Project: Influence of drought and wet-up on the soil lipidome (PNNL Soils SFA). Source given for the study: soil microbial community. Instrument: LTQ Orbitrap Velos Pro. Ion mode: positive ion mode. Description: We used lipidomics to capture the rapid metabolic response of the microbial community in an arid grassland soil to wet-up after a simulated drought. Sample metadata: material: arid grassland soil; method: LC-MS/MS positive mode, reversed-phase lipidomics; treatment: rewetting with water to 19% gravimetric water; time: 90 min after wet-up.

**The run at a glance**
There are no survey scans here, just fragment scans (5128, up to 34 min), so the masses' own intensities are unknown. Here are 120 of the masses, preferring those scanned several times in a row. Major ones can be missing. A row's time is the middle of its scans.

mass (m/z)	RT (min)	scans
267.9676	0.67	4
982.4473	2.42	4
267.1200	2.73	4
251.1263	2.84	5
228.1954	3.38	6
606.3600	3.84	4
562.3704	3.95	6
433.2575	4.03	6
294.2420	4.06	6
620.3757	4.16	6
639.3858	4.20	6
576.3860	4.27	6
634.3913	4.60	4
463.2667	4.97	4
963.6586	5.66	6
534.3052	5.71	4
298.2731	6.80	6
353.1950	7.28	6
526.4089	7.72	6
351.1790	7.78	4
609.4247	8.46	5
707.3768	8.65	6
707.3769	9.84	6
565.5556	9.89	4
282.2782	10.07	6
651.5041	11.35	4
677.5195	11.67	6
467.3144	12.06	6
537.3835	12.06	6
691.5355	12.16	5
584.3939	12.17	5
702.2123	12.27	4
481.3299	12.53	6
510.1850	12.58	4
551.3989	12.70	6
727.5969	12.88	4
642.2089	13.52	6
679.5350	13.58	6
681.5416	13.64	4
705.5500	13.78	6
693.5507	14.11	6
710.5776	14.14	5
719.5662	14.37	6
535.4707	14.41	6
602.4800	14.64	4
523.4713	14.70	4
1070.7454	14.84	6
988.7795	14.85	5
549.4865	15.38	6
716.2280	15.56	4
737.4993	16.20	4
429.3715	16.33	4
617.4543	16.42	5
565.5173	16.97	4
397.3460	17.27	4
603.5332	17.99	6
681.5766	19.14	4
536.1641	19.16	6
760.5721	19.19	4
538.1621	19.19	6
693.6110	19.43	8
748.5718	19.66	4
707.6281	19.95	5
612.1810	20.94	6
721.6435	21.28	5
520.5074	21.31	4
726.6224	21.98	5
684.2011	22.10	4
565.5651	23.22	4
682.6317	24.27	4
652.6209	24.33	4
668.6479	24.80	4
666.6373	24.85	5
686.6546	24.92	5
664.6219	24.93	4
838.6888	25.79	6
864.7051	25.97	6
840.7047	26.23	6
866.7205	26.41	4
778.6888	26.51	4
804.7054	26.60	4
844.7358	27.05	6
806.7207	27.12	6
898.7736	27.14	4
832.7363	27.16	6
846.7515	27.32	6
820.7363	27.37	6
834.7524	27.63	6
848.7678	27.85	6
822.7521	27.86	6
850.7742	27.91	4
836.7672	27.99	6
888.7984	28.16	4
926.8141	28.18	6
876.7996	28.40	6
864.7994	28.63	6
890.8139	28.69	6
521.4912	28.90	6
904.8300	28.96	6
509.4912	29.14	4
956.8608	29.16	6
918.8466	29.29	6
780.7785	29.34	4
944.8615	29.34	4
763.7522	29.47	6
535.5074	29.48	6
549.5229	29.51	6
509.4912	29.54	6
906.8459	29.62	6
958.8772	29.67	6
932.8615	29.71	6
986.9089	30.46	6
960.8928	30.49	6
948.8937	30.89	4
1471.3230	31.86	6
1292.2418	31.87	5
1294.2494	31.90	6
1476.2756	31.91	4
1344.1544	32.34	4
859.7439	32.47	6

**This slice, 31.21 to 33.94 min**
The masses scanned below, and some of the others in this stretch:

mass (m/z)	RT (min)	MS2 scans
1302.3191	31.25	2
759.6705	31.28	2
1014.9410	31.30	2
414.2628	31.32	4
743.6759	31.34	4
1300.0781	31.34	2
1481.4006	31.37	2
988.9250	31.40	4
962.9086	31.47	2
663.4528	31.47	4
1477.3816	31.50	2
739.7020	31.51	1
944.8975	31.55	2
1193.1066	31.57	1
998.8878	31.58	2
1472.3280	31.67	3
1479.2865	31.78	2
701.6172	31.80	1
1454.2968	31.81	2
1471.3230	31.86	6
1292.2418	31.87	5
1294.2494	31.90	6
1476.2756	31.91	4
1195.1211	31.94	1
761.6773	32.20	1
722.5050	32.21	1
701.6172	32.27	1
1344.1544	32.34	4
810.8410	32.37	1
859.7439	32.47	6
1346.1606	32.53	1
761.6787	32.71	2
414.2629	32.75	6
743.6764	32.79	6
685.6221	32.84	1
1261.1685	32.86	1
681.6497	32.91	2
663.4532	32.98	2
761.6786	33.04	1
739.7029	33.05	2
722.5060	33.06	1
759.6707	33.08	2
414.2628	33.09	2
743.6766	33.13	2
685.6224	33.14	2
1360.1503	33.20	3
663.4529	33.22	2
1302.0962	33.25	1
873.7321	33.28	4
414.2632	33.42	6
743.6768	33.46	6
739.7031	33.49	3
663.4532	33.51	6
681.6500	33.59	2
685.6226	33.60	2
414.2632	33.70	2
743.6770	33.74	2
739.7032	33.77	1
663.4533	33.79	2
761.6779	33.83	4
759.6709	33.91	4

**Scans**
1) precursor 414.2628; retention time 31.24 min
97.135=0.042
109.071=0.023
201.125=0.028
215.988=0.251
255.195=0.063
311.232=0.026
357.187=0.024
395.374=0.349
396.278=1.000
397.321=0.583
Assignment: The ion is C25H36NO4+. This scan alone may not settle the call. Much of the strong signal is not assigned to this ion.

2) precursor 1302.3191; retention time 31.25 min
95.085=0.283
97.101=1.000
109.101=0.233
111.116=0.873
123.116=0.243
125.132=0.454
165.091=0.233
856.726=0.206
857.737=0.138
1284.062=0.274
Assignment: Small ions: 165.091 C10H13O2+, 125.132 C9H17+, 123.116 C9H15+, 111.116 C8H15+, 109.101 C8H13+, 97.101 C7H13+, 95.085 C7H11+. Formula: undetermined. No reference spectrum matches.

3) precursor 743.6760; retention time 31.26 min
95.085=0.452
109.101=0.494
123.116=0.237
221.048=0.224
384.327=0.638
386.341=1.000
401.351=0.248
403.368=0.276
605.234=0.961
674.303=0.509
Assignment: Best ion formula, uncertain: C49H88N2NaO+. This scan alone may not settle the call.
Annotated peaks: 95.085: C7H11+; 109.101: C8H13+; 123.116: C9H15+; 384.327: C26H42NO+; 386.341: C26H44NO+; 401.351: C26H45N2O+; 403.368: C26H47N2O+

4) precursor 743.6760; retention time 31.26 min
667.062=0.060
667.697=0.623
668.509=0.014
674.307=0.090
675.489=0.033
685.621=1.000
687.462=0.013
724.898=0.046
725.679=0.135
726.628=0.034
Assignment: Best ion formula, uncertain: C49H88N2NaO+. This scan alone may not settle the call.
Annotated peaks: 685.621: C47H82NaO+ (C2H6N2 lost)

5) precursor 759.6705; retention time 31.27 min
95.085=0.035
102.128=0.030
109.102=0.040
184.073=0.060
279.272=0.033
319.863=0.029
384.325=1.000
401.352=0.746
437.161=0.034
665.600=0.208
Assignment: Ranked ion formulas (unconfirmed): C44H92N2O5P+ 0.21. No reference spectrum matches.

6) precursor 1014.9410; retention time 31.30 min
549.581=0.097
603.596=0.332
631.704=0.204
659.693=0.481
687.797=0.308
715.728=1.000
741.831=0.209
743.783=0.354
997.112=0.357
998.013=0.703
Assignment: Best ion formula, uncertain: C65H124NO6+. Class: Glycerolipids.
Annotated peaks: 715.728: C49H95O2+

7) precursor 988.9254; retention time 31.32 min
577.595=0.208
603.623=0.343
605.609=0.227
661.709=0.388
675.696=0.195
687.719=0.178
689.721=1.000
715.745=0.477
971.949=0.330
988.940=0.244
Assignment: Best ion formula, uncertain: C63H122NO6+.

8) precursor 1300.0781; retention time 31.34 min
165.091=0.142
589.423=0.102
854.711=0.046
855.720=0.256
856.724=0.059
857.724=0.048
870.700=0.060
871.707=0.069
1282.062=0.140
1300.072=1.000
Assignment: Formula: undetermined. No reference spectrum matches.

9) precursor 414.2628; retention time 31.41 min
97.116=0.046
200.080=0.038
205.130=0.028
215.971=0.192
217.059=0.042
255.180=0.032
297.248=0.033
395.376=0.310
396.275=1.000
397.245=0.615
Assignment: The ion is C25H36NO4+. This scan alone may not settle the call. Much of the strong signal is not assigned to this ion.

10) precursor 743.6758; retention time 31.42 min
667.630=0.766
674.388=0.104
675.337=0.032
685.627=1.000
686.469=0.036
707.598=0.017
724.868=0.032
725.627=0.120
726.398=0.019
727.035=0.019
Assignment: Ranked ion formulas (unconfirmed): C44H92N2O4P+ 0.10. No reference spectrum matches.

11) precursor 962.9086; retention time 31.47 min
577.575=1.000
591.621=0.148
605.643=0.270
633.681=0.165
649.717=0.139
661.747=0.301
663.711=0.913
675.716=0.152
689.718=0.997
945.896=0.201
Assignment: Best ion formula, uncertain: C61H120NO6+. Class: Glycerolipids.
Annotated peaks: 649.717: C45H93O+; 689.718: C47H93O2+

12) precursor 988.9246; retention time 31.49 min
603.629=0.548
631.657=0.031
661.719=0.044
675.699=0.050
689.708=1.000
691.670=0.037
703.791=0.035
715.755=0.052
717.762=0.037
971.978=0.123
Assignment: Best ion formula, uncertain: C63H122NO6+.

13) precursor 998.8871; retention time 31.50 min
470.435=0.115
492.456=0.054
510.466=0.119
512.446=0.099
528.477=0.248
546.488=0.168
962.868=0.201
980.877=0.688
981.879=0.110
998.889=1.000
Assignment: Losses from the precursor: H2O to 980.877, 2 H2O to 962.868. Formula: undetermined. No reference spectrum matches.

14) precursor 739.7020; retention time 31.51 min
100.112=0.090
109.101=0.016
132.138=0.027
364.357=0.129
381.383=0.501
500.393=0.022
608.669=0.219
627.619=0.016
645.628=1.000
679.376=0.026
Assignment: Small ions: 100.112 C6H14N+. Ranked ion formulas (unconfirmed): C49H91N2O2+ 0.40; C44H91N4O4+ 0.11. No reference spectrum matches.

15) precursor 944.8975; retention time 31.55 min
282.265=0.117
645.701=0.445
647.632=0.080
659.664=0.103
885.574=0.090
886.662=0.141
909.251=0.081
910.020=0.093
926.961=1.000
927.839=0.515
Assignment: Best ion formula, uncertain: C61H118NO5+. This scan alone may not settle the call.

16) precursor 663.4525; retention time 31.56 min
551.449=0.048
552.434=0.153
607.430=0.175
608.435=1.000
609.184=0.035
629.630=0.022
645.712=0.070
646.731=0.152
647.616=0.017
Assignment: Likely Tris(2,4-di-tert-butylphenyl)phosphate, CC(C)(C)c1ccc(OP(=O)(Oc2ccc(C(C)(C)C)cc2C(C)(C)C)Oc2ccc(C(C)(C)C)cc2C(C)(C)C)c(C(C)(C)C)c1 (C42H63O4P, [M+H]+). Class: Organic phosphoric acids and derivatives. This scan alone may not settle the call.
Chance of each structure for C42H63O4P [M+H]+: Tris(2,4-di-tert-butylphenyl)phosphate, CC(C)(C)c1ccc(OP(=O)(Oc2ccc(C(C)(C)C)cc2C(C)(C)C)Oc2ccc(C(C)(C)C)cc2C(C)(C)C)c(C(C)(C)C)c1 0.77; not listed 0.23
Annotated peaks: 608.435: C39H61O3P+•

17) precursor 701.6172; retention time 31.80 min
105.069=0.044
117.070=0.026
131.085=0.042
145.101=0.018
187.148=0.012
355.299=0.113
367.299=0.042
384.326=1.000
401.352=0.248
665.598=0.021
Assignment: Tentatively CCCCCCC(O)CCCCCCCCCCC(=O)NCc1cccc(CNC(=O)CCCCCCCCCCC(O)CCCCCC)c1 or a related isomer (C44H80N2O4, [M+H]+). Class: Fatty Acyls.
Annotated peaks: 105.069: C8H9+; 131.085: C10H11+; 355.299: C25H39O+; 367.299: C26H39O+; 384.326: C26H42NO+; 401.352: C26H45N2O+

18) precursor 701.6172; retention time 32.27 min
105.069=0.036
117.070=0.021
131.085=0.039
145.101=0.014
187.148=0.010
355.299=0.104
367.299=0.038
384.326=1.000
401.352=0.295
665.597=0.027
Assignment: Tentatively CCCCCCC(O)CCCCCCCCCCC(=O)NCc1cccc(CNC(=O)CCCCCCCCCCC(O)CCCCCC)c1 or a related isomer (C44H80N2O4, [M+H]+). Class: Fatty Acyls.
Annotated peaks: 355.299: C25H39O+; 384.326: C26H42NO+; 401.352: C26H45N2O+

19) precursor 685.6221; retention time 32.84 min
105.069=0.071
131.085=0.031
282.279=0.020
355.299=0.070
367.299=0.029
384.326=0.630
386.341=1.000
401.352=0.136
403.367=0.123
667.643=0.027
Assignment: Best ion formula, uncertain: C44H81N2O3+.
Chance of each structure for C44H80N2O3 [M+H]+: CCCCCCCCCCCCCCCCCC(=O)NCc1cccc(CNC(=O)CCCCCCCCCCC(O)CCCCCC)c1 0.15; CCCCCCCCCCCCCCCCCC(=O)NCc1ccc(CNC(=O)CCCCCCCCCCC(O)CCCCCC)cc1 (in silico) 0.04; not listed 0.81
Annotated peaks: 105.069: C8H9+; 355.299: C25H39O+; 384.326: C26H42NO+; 386.341: C26H44NO+; 401.352: C26H45N2O+; 403.367: C26H47N2O+

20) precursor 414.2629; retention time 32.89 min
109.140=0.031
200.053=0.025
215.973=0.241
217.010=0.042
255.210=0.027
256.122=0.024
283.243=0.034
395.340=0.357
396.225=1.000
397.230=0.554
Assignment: The ion is C25H36NO4+. This scan alone may not settle the call. Much of the strong signal is not assigned to this ion.

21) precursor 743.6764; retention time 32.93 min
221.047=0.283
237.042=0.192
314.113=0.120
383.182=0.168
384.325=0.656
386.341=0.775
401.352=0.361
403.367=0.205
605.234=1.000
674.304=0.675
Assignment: Formula: undetermined. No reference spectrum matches.

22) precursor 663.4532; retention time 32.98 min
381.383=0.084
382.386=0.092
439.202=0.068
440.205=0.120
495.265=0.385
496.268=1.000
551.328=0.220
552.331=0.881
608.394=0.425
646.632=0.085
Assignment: The ion is C42H64O4P+.

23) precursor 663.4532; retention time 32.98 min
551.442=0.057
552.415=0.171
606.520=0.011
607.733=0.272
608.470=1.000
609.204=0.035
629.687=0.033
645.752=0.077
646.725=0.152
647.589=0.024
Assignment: The ion is C42H64O4P+. This scan alone may not settle the call. Much of the strong signal is not assigned to this ion.

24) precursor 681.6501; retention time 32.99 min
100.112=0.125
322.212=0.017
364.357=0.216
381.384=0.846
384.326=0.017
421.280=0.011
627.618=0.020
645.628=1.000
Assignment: Tentatively CCCCCCC(O)CCCCCCCCCCC(=O)NCCCCCCNC(=O)CCCCCCCCCCC(O)CCCCCC or a related isomer (C42H84N2O4, [M+H]+). Class: Fatty Acyls.
Annotated peaks: 100.112: C6H14N+; 364.357: C24H46NO+; 381.384: C24H49N2O+; 645.628: C42H81N2O2+ (2 H2O lost)

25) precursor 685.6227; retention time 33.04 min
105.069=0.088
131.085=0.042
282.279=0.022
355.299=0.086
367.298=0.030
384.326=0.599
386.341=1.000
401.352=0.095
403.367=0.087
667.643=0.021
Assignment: Best ion formula, uncertain: C44H81N2O3+.
Chance of each structure for C44H80N2O3 [M+H]+: CCCCCCCCCCCCCCCCCC(=O)NCc1cccc(CNC(=O)CCCCCCCCCCC(O)CCCCCC)c1 0.15; CCCCCCCCCCCCCCCCCC(=O)NCc1ccc(CNC(=O)CCCCCCCCCCC(O)CCCCCC)cc1 (in silico) 0.04; not listed 0.81
Annotated peaks: 105.069: C8H9+; 131.085: C10H11+; 355.299: C25H39O+; 384.326: C26H42NO+; 386.341: C26H44NO+; 401.352: C26H45N2O+; 403.367: C26H47N2O+

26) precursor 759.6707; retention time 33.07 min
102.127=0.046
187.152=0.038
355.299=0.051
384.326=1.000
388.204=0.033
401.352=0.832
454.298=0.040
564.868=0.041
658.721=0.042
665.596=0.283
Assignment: Ranked ion formulas (unconfirmed): C44H92N2O5P+ 0.19; C51H87N2O2+ 0.12. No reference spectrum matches.

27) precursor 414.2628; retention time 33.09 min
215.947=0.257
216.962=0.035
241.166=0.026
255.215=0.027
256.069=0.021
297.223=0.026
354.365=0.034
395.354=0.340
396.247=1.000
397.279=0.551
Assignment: Best ion formula, uncertain: C25H36NO4+.

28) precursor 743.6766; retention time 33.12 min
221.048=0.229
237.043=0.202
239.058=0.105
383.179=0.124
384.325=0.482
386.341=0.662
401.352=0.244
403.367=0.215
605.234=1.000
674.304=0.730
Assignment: Best ion formula, uncertain: C49H88N2NaO+. This scan alone may not settle the call.

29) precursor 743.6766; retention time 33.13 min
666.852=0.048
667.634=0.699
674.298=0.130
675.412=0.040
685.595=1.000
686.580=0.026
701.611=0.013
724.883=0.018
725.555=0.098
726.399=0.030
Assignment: The ion is C49H88N2NaO+. This scan alone may not settle the call.
Annotated peaks: 685.595: C45H78N2NaO+ (C4H10 lost)

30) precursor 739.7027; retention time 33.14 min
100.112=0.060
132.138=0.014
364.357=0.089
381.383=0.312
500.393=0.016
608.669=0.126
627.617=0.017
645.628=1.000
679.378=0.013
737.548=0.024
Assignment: Small ions: 100.112 C6H14N+. Ranked ion formulas (unconfirmed): C49H91N2O2+ 0.44. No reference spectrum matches.

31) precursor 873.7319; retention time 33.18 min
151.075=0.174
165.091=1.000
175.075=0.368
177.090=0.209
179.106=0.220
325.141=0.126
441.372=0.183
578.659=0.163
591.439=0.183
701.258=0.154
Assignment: Formula: undetermined. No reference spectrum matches.

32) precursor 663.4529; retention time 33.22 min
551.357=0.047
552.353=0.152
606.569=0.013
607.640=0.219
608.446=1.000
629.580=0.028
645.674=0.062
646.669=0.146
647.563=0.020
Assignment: The ion is C42H64O4P+. This scan alone may not settle the call. Much of the strong signal is not assigned to this ion.

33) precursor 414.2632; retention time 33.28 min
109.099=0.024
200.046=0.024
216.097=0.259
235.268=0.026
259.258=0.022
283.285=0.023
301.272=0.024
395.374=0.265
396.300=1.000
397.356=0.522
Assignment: The ion is C25H36NO4+. This scan alone may not settle the call. Much of the strong signal is not assigned to this ion.

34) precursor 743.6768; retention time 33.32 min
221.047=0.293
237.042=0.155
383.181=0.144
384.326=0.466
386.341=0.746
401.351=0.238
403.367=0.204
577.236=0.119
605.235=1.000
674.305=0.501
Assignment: Best ion formula, uncertain: C49H88N2NaO+. This scan alone may not settle the call.

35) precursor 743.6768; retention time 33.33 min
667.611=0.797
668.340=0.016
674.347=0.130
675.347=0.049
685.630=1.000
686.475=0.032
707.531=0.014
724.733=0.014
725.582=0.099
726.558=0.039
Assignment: Best ion formula, uncertain: C49H88N2NaO+. This scan alone may not settle the call.

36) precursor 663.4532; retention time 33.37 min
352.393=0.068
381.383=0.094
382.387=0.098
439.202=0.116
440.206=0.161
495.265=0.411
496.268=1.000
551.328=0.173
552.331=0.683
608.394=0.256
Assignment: The ion is C42H64O4P+.

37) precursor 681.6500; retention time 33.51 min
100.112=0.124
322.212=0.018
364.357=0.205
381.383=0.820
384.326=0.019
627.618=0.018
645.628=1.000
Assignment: Tentatively CCCCCCC(O)CCCCCCCCCCC(=O)NCCCCCCNC(=O)CCCCCCCCCCC(O)CCCCCC or a related isomer (C42H84N2O4, [M+H]+). Class: Fatty Acyls.
Annotated peaks: 100.112: C6H14N+; 364.357: C24H46NO+; 381.383: C24H49N2O+; 645.628: C42H81N2O2+ (2 H2O lost)

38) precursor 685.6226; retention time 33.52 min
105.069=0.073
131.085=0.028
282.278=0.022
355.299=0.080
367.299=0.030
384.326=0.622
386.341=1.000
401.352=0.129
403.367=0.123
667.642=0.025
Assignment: Best ion formula, uncertain: C44H81N2O3+.
Chance of each structure for C44H80N2O3 [M+H]+: CCCCCCCCCCCCCCCCCC(=O)NCc1cccc(CNC(=O)CCCCCCCCCCC(O)CCCCCC)c1 0.15; CCCCCCCCCCCCCCCCCC(=O)NCc1ccc(CNC(=O)CCCCCCCCCCC(O)CCCCCC)cc1 (in silico) 0.04; not listed 0.81
Annotated peaks: 105.069: C8H9+; 355.299: C25H39O+; 384.326: C26H42NO+; 386.341: C26H44NO+; 401.352: C26H45N2O+; 403.367: C26H47N2O+

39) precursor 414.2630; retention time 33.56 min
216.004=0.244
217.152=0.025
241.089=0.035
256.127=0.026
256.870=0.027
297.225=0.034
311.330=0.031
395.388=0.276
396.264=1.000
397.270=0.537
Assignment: The ion is C25H36NO4+. This scan alone may not settle the call. Much of the strong signal is not assigned to this ion.

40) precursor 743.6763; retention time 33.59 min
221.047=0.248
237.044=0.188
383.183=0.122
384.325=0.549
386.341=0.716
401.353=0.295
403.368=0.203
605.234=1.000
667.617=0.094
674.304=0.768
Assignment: Best ion formula, uncertain: C49H88N2NaO+. This scan alone may not settle the call.

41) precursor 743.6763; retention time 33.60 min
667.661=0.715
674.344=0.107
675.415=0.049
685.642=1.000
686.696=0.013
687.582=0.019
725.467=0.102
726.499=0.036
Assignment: Best ion formula, uncertain: C49H88N2NaO+. This scan alone may not settle the call.

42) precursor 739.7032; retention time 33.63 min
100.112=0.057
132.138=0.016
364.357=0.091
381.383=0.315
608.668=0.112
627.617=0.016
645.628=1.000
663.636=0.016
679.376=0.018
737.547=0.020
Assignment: Ranked ion formulas (unconfirmed): C49H91N2O2+ 0.63. If C49H91N2O2+: assigned product ions: 645.628 C42H81N2O2+, 608.668 C41H86NO+, 381.383 C24H49N2O+, 364.357 C24H46NO+, 100.112 C6H14N+. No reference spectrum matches.

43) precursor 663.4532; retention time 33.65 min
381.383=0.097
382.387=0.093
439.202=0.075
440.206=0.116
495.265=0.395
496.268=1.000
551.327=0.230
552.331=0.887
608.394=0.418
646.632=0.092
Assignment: The ion is C42H64O4P+.

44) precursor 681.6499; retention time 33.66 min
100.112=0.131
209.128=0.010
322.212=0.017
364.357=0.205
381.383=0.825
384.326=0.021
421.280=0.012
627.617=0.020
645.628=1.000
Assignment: Tentatively CCCCCCC(O)CCCCCCCCCCC(=O)NCCCCCCNC(=O)CCCCCCCCCCC(O)CCCCCC or a related isomer (C42H84N2O4, [M+H]+). Class: Fatty Acyls.
Annotated peaks: 100.112: C6H14N+; 364.357: C24H46NO+; 381.383: C24H49N2O+; 645.628: C42H81N2O2+ (2 H2O lost)

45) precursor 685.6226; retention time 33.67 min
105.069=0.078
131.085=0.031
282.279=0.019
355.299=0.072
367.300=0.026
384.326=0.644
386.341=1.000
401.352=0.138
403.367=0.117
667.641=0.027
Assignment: Best ion formula, uncertain: C44H81N2O3+.
Chance of each structure for C44H80N2O3 [M+H]+: CCCCCCCCCCCCCCCCCC(=O)NCc1cccc(CNC(=O)CCCCCCCCCCC(O)CCCCCC)c1 0.15; CCCCCCCCCCCCCCCCCC(=O)NCc1ccc(CNC(=O)CCCCCCCCCCC(O)CCCCCC)cc1 (in silico) 0.04; not listed 0.81
Annotated peaks: 105.069: C8H9+; 355.299: C25H39O+; 384.326: C26H42NO+; 386.341: C26H44NO+; 401.352: C26H45N2O+; 403.367: C26H47N2O+

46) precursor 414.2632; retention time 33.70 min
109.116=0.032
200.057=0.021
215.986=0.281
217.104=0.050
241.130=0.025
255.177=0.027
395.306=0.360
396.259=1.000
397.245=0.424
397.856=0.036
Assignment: The ion is C25H36NO4+. This scan alone may not settle the call. Much of the strong signal is not assigned to this ion.

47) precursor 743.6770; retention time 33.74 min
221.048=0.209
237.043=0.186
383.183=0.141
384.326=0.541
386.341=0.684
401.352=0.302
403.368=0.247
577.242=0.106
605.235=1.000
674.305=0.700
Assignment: Best ion formula, uncertain: C49H88N2NaO+. This scan alone may not settle the call.

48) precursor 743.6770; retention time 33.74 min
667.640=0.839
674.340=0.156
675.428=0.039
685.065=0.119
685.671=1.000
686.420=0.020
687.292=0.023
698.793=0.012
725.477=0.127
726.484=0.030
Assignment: Best ion formula, uncertain: C49H88N2NaO+. This scan alone may not settle the call. Much of the strong signal is not assigned to this ion.

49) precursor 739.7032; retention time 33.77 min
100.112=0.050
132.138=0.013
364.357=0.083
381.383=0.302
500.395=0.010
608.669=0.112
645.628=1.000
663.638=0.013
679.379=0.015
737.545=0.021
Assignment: Ranked ion formulas (unconfirmed): C49H91N2O2+ 0.68. If C49H91N2O2+: assigned ions: 608.669 C41H86NO+, 381.383 C24H49N2O+, 364.357 C24H46NO+, 100.112 C6H14N+. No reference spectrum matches.

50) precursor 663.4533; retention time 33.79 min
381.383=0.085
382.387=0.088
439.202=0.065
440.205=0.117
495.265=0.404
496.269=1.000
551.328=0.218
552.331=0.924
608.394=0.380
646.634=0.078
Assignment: The ion is C42H64O4P+.

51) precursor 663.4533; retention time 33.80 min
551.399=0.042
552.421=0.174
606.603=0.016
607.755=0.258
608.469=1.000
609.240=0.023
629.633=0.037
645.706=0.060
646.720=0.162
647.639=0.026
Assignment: The ion is C42H64O4P+. This scan alone may not settle the call. Much of the strong signal is not assigned to this ion.

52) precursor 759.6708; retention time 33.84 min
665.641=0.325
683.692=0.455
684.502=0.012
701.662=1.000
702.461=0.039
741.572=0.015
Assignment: Ranked ion formulas (unconfirmed): C45H91O8+ 0.29. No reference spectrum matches.

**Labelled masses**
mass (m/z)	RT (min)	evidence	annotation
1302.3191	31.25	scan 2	unknown
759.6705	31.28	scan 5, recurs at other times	unknown (perhaps background, or a peak's tail)
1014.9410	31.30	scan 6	tentatively C65H124NO6+
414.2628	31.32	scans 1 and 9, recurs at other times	probably C25H36NO4+ (the spectrum may be mixed) (perhaps background, or a peak's tail)
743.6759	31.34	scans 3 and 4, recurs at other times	tentatively C49H88N2NaO+ (perhaps background, or a peak's tail)
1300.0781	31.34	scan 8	unknown
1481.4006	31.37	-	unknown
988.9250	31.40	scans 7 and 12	tentatively C63H122NO6+
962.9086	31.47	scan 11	tentatively C61H120NO6+
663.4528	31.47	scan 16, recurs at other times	likely Tris(2,4-di-tert-butylphenyl)phosphate, C42H63O4P [M+H]+, usually a lab contaminant (perhaps background, or a peak's tail)
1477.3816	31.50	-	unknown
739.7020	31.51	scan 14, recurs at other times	unknown (perhaps background, or a peak's tail)
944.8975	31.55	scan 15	tentatively C61H118NO5+
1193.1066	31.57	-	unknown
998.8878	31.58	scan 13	unknown
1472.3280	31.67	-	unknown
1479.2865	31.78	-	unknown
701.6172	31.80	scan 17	tentatively CCCCCCC(O)CCCCCCCCCCC(=O)NCc1cccc(CNC(=O)CCCCCCCCCCC(O)CCCCCC)c1 or an isomer, C44H80N2O4 [M+H]+, usually a lab contaminant
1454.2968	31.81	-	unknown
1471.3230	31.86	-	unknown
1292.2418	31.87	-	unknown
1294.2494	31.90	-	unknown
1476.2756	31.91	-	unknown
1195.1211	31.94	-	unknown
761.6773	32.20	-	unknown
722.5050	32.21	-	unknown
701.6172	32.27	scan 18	tentatively CCCCCCC(O)CCCCCCCCCCC(=O)NCc1cccc(CNC(=O)CCCCCCCCCCC(O)CCCCCC)c1 or an isomer, C44H80N2O4 [M+H]+, usually a lab contaminant
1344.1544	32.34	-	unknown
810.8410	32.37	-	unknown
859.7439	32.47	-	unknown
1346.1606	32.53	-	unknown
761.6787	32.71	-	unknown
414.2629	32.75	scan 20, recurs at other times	probably C25H36NO4+ (the spectrum may be mixed) (perhaps background, or a peak's tail)
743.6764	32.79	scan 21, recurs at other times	unknown (perhaps background, or a peak's tail)
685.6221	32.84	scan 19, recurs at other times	tentatively C44H81N2O3+ (perhaps background, or a peak's tail)
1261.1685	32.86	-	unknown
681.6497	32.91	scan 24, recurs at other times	tentatively CCCCCCC(O)CCCCCCCCCCC(=O)NCCCCCCNC(=O)CCCCCCCCCCC(O)CCCCCC or an isomer, C42H84N2O4 [M+H]+, usually a lab contaminant (perhaps background, or a peak's tail)
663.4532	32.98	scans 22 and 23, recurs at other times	probably C42H64O4P+ (perhaps background, or a peak's tail)
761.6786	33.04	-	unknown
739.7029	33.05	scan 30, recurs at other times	unknown (perhaps background, or a peak's tail)
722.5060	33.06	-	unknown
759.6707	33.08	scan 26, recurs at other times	unknown (perhaps background, or a peak's tail)
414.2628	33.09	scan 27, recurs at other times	tentatively C25H36NO4+ (perhaps background, or a peak's tail)
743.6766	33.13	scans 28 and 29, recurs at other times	tentatively C49H88N2NaO+ (perhaps background, or a peak's tail)
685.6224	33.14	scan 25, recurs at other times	tentatively C44H81N2O3+ (perhaps background, or a peak's tail)
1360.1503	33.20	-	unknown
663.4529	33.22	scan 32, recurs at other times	probably C42H64O4P+ (the spectrum may be mixed) (perhaps background, or a peak's tail)
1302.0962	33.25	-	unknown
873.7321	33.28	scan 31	unknown
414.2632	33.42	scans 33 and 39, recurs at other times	probably C25H36NO4+ (the spectrum may be mixed) (perhaps background, or a peak's tail)
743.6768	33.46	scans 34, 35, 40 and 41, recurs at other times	tentatively C49H88N2NaO+ (perhaps background, or a peak's tail)
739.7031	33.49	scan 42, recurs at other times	unknown (perhaps background, or a peak's tail)
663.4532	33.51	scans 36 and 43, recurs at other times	probably C42H64O4P+ (perhaps background, or a peak's tail)
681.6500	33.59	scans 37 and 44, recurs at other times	tentatively CCCCCCC(O)CCCCCCCCCCC(=O)NCCCCCCNC(=O)CCCCCCCCCCC(O)CCCCCC or an isomer, C42H84N2O4 [M+H]+, usually a lab contaminant (perhaps background, or a peak's tail)
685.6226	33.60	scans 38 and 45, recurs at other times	tentatively C44H81N2O3+ (perhaps background, or a peak's tail)
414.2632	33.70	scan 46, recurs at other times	probably C25H36NO4+ (the spectrum may be mixed) (perhaps background, or a peak's tail)
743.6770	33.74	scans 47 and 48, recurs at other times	tentatively C49H88N2NaO+ (perhaps background, or a peak's tail)
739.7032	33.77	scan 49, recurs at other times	unknown (perhaps background, or a peak's tail)
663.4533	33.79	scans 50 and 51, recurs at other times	probably C42H64O4P+ (perhaps background, or a peak's tail)
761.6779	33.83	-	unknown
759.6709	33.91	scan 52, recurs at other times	unknown (perhaps background, or a peak's tail)